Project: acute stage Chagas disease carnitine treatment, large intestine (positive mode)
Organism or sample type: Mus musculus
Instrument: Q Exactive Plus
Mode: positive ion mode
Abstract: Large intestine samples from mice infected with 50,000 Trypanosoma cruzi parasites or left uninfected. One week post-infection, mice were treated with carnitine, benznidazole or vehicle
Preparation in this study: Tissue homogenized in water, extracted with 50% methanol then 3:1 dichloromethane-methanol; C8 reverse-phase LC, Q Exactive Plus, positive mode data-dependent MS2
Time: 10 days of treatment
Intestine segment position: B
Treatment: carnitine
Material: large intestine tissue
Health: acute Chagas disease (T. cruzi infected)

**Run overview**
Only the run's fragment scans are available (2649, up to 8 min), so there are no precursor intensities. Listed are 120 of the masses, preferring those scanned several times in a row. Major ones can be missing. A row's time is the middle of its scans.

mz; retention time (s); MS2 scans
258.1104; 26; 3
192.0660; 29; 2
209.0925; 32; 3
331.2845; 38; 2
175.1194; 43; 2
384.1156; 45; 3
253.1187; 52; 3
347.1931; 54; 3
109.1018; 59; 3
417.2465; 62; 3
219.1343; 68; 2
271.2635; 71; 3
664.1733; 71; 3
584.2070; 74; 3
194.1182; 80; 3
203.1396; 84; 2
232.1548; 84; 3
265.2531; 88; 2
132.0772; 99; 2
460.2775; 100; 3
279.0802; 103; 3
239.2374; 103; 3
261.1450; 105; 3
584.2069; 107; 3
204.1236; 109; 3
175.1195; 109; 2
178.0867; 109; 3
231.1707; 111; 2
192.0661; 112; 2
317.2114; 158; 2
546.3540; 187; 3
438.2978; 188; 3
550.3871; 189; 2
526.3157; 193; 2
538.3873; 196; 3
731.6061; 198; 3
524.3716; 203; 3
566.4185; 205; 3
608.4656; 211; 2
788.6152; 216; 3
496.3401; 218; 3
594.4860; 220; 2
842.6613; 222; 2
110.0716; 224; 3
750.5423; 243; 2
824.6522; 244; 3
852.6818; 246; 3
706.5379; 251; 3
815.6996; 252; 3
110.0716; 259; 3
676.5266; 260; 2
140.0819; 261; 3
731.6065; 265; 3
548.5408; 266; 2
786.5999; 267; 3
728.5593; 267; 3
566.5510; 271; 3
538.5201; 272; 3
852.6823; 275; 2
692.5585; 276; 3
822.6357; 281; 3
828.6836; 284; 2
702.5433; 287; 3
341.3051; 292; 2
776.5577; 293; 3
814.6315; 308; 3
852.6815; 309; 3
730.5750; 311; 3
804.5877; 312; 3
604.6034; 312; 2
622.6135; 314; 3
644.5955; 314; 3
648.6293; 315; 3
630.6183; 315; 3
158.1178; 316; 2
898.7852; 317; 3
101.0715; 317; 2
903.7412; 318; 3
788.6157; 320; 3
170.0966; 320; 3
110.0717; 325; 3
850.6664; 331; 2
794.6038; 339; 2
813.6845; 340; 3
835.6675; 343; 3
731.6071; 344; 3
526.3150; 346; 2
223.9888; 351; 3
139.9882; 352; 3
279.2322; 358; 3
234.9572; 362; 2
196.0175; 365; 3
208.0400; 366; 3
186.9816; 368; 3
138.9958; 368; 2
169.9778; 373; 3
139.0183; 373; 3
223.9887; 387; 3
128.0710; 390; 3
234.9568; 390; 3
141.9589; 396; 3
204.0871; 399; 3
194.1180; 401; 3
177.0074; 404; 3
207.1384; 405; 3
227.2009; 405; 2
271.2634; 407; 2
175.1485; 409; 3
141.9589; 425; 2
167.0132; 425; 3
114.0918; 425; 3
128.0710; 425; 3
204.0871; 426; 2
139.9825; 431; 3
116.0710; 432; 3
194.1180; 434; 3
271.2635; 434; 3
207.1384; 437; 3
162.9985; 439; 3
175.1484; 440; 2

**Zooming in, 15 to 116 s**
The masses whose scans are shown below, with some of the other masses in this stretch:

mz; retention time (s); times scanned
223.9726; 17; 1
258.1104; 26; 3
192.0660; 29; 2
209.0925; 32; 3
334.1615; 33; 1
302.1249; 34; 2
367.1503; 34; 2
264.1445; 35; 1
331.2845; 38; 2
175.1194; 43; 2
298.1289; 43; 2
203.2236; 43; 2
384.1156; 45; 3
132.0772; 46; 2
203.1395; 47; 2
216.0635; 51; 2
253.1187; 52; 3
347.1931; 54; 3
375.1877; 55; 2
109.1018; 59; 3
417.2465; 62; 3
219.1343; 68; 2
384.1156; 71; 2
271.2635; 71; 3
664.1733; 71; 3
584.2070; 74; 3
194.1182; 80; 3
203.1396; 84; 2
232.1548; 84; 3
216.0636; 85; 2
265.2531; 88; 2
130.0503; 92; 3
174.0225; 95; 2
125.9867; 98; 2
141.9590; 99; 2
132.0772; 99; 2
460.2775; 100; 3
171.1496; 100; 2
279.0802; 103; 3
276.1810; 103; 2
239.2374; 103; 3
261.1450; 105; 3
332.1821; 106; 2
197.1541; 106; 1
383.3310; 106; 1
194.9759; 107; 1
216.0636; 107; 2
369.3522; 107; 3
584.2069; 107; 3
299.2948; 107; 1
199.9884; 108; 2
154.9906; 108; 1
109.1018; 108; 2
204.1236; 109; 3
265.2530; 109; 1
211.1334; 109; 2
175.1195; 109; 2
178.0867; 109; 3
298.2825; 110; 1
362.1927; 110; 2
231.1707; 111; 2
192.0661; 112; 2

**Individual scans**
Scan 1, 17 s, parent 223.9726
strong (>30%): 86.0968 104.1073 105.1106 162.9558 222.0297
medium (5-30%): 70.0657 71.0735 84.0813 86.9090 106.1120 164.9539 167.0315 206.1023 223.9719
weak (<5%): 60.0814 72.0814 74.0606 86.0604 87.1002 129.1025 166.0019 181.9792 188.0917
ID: No annotation.

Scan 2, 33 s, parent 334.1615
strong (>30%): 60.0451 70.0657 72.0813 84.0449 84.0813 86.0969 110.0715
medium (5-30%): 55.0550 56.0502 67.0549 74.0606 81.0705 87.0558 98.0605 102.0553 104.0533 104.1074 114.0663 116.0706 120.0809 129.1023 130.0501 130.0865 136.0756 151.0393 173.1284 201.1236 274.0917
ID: Peaks explained: 86.0969 C5H12N+, 84.0813 C5H10N+, 84.0449 C4H6NO+, 70.0657 C4H8N+. C13H24N3O7+; most likely C13H23N3O7 as [M+H]+. No structure assigned. Confidence 0.89.

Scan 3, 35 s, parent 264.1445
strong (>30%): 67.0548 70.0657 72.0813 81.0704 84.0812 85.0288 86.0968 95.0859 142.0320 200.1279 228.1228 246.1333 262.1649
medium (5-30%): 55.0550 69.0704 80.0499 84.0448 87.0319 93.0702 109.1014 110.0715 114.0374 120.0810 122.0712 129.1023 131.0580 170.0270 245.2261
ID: Neutral losses: H2O to 246.1333, 2 H2O to 228.1228, CH2O2 + H2O to 200.1279, C6H12O6 to 84.0812. Assigned ions: 246.1333 C11H20NO5+, 200.1279 C10H18NO3+, 85.0288 C4H5O2+, 84.0812 C5H10N+, 81.0704 C6H9+, 70.0657 C4H8N+. C11H22NO6+; most likely C11H21NO6 as [M+H]+. No structure assigned. Confidence 0.76.

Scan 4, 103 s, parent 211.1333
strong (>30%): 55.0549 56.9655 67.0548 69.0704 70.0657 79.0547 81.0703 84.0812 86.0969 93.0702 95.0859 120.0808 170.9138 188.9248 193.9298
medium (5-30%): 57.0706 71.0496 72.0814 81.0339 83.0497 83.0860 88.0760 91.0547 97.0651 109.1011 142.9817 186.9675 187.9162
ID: By mass alone: 95.0859 C7H11+, 81.0703 C6H9+, 69.0704 C5H9+, 67.0548 C5H7+, 55.0549 C4H7+.

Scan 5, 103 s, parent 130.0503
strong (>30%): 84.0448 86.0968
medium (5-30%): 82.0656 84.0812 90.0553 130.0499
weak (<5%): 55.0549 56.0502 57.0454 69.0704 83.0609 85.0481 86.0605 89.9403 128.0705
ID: Neutral losses: CH2O2 to 84.0448. [M+H]+ of C5H7NO3; probably Pyroglutamic acid, O=C1CCC(C(=O)O)N1 or a near isomer. Confidence 0.78. Likely class: Carboxylic acids and derivatives.
Candidates for C5H7NO3 [M+H]+, with the chance of each: Pyroglutamic acid, O=C1CCC(C(=O)O)N1, p=0.39; 4-hydroxy-2,3-dihydro-1H-pyrrole-2-carboxylic acid, O=C(O)C1CC(O)=CN1, p=0.03; something else, p=0.58

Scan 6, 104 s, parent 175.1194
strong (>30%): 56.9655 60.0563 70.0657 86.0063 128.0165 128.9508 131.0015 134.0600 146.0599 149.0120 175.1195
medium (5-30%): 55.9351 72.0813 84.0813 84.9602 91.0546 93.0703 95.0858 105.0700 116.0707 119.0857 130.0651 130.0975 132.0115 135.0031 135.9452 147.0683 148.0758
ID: Assigned product ions: 130.0975 C5H12N3O+, 116.0707 C5H10NO2+, 84.0813 C5H10N+, 72.0813 C4H10N+, 70.0657 C4H8N+. Ion formula probably C6H15N4O2+. Much of the strong signal is not assigned to this ion.

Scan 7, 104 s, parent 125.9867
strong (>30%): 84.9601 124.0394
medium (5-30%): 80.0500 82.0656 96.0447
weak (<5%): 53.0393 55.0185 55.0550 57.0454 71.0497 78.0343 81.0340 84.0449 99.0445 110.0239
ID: Unknown.

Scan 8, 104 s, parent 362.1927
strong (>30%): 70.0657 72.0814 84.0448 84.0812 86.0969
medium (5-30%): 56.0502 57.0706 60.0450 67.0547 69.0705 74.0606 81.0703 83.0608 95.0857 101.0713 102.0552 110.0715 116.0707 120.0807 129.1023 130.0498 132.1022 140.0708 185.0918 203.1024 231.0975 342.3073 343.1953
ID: Ion formula probably C15H28N3O7+. Confidence 0.69.

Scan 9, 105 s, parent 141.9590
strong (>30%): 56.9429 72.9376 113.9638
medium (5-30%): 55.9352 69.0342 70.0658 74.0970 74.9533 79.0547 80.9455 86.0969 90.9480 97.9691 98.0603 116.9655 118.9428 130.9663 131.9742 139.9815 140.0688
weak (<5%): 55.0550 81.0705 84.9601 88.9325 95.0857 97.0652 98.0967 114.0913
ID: Likely iron adduct ion: FeC3H4NO2+. Confidence 0.97.

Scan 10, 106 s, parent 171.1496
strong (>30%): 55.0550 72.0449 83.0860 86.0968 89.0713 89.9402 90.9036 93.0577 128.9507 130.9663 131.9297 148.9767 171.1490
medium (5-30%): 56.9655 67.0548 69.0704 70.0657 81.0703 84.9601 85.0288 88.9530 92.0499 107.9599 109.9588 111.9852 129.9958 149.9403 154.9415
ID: Fragments: 89.0713 C3H9N2O+, 86.0968 C5H12N+, 72.0449 C3H6NO+, 55.0550 C4H7+. Ion formula probably C9H19N2O+. Confidence 0.63.

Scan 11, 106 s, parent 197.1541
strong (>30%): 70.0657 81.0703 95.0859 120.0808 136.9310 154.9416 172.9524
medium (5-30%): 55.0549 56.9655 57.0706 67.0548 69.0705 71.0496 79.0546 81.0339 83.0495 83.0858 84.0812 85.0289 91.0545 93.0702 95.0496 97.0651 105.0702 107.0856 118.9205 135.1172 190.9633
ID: By mass alone: 95.0859 C7H11+, 93.0702 C7H9+, 81.0703 C6H9+, 69.0705 C5H9+, 67.0548 C5H7+.

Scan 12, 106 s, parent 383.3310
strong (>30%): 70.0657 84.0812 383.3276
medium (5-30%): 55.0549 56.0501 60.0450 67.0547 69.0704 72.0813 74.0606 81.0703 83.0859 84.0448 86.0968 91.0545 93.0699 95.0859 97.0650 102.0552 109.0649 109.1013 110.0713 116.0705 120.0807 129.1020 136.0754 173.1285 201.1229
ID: By mass alone: 84.0812 C5H10N+, 84.0448 C4H6NO+, 81.0703 C6H9+, 72.0813 C4H10N+, 70.0657 C4H8N+. Commonly read as 84.0812 (lysine or pipecolate immonium), 84.0448 (glutamate or glutamine fragment), 70.0657 (proline immonium), though other structures fit.

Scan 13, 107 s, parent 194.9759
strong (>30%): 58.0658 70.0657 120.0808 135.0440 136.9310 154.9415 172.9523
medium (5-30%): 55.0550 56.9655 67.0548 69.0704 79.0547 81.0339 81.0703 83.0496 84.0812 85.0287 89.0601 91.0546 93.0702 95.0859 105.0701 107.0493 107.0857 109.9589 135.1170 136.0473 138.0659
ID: Likely inorganic or metal-containing ion. This scan alone may not settle the call. Confidence 0.78.

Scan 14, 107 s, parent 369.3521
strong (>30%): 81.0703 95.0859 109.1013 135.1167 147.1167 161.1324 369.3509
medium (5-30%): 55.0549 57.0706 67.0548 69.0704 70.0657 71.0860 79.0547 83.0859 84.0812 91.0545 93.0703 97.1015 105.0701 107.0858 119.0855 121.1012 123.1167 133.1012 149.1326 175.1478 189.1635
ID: By mass alone: 161.1324 C12H17+, 147.1167 C11H15+, 109.1013 C8H13+, 95.0859 C7H11+, 81.0703 C6H9+.

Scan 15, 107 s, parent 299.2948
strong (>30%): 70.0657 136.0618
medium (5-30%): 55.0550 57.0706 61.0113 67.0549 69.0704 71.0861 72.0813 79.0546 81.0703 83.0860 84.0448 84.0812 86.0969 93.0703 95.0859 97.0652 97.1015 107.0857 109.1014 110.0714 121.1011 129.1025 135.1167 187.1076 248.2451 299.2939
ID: By mass alone: 84.0812 C5H10N+, 70.0657 C4H8N+, 69.0704 C5H9+, 57.0706 C4H9+, 55.0550 C4H7+. Commonly read as 84.0812 (lysine or pipecolate immonium), 70.0657 (proline immonium), though other structures fit.

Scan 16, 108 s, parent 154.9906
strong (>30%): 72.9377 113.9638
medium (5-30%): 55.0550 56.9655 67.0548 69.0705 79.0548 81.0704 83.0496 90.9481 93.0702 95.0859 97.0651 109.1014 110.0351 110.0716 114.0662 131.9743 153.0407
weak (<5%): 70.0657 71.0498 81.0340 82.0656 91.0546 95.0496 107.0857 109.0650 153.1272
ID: Likely iron adduct ion: FeC4H7N2O+. Confidence 0.94.

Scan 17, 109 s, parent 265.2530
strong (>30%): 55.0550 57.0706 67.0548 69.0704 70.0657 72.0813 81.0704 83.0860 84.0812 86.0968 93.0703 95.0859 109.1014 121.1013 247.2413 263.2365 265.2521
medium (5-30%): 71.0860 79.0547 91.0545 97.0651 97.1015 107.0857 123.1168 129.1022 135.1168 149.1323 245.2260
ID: By mass alone: 95.0859 C7H11+, 81.0704 C6H9+, 69.0704 C5H9+, 67.0548 C5H7+, 55.0550 C4H7+.

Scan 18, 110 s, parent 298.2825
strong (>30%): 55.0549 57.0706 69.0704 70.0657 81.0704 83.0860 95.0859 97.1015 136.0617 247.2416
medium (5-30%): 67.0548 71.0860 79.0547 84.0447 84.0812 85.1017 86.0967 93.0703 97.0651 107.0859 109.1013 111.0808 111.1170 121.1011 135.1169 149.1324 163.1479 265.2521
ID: By mass alone: 81.0704 C6H9+, 70.0657 C4H8N+, 69.0704 C5H9+, 57.0706 C4H9+, 55.0549 C4H7+. Commonly read as 70.0657 (proline immonium), though other structures fit.

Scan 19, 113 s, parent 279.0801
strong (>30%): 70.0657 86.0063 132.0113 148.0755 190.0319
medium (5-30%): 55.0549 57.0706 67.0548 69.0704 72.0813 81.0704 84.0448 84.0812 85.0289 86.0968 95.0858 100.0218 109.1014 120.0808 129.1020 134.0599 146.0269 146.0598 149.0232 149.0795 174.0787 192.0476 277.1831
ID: Assigned product ions: 148.0755 C9H10NO+, 132.0113 C4H6NO2S+. [M+H]+ of C13H14N2O3S; best candidate, uncertain: O=C(O)C1CSC(Cc2c[nH]c3ccc(O)cc23)N1. Confidence 0.70.
Candidates for C13H14N2O3S [M+H]+, with the chance of each: O=C(O)C1CSC(Cc2c[nH]c3ccc(O)cc23)N1, p=0.70; something else, p=0.30

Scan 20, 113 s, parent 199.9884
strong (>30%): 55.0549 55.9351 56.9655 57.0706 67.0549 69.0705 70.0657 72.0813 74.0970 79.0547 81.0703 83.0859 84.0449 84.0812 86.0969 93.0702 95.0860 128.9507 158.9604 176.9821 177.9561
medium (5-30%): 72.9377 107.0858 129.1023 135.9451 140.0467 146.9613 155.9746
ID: Likely iron adduct ion: FeC5H8N2O3+. This scan alone may not settle the call. Confidence 0.94.

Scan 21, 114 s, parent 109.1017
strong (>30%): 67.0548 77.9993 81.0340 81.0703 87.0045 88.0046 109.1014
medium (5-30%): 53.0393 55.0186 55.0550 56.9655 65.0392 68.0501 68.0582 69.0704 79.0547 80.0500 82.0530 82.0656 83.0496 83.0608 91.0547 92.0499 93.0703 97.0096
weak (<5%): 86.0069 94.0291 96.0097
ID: Neutral losses: C2H4 to 81.0703, C3H6 to 67.0548, C4H8 to 53.0393. Ion formula C8H13+; adduct and structure open. May be an in-source fragment.

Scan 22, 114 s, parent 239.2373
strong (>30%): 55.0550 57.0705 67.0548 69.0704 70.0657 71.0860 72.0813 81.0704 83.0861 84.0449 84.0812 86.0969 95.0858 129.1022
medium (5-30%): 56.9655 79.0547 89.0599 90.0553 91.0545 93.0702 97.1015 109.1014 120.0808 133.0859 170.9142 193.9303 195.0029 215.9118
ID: By mass alone: 95.0858 C7H11+, 81.0704 C6H9+, 69.0704 C5H9+, 67.0548 C5H7+, 57.0705 C4H9+.

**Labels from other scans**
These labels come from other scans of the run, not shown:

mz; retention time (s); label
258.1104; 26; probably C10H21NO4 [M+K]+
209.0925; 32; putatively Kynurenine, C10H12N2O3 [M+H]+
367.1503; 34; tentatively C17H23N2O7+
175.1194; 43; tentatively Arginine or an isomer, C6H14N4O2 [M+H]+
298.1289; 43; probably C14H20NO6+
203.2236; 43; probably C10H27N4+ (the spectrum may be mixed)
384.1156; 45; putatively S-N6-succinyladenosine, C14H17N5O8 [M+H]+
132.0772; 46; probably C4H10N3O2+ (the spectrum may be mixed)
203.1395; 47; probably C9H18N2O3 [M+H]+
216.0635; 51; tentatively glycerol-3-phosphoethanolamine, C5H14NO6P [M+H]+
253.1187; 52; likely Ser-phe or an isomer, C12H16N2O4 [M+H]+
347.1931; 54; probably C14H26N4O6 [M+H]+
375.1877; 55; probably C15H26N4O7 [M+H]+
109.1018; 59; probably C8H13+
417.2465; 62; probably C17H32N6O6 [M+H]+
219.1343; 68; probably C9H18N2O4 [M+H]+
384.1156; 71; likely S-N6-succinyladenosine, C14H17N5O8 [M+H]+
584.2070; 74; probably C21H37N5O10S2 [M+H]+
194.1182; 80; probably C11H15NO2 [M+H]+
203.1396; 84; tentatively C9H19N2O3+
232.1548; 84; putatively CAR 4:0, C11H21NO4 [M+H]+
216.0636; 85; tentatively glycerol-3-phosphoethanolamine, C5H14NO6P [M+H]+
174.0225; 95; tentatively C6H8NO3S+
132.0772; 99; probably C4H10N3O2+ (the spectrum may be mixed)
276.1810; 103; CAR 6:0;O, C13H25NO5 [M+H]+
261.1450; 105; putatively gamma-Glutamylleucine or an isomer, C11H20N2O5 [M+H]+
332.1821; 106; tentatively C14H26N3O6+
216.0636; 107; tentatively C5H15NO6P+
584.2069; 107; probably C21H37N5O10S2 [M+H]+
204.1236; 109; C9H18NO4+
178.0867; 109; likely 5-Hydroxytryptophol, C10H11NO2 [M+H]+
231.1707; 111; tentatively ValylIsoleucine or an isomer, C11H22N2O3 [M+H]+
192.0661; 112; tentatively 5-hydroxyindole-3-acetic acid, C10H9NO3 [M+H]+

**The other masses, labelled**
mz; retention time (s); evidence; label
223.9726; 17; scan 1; unknown
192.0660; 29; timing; probably [M+H-NH3]+ of the molecule that gives 209.0925 (putatively Kynurenine)
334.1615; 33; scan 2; probably C13H23N3O7 [M+H]+
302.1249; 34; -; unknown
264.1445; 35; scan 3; probably C11H21NO6 [M+H]+
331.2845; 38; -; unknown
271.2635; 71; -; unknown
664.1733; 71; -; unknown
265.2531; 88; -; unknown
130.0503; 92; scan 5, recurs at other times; likely Pyroglutamic acid or an isomer, C5H7NO3 [M+H]+ (perhaps background, or a peak's tail)
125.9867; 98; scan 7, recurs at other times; unknown (perhaps background, or a peak's tail)
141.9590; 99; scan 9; probably an iron adduct ion
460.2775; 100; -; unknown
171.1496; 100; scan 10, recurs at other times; tentatively C9H19N2O+ (perhaps background, or a peak's tail)
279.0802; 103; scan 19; tentatively O=C(O)C1CSC(Cc2c[nH]c3ccc(O)cc23)N1, C13H14N2O3S [M+H]+
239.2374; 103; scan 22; unknown
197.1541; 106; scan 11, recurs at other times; unknown (perhaps background, or a peak's tail)
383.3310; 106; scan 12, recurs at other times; unknown (perhaps background, or a peak's tail)
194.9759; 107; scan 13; probably an inorganic or metal-containing ion
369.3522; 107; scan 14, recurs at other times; unknown (perhaps background, or a peak's tail)
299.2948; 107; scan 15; unknown
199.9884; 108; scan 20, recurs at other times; probably an iron adduct ion (perhaps background, or a peak's tail)
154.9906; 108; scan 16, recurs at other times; probably an iron adduct ion (perhaps background, or a peak's tail)
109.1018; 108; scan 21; probably C8H13+
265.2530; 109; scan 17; unknown
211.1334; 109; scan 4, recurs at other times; unknown (perhaps background, or a peak's tail)
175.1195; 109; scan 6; tentatively C6H15N4O2+ (the spectrum may be mixed)
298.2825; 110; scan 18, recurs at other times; unknown (perhaps background, or a peak's tail)
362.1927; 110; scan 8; tentatively C15H28N3O7+

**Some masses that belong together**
- At 32 s, 2 masses probably come from one molecule, putatively Kynurenine (C10H12N2O3): 209.0925 [M+H]+ and 192.0660 [M+H-NH3]+.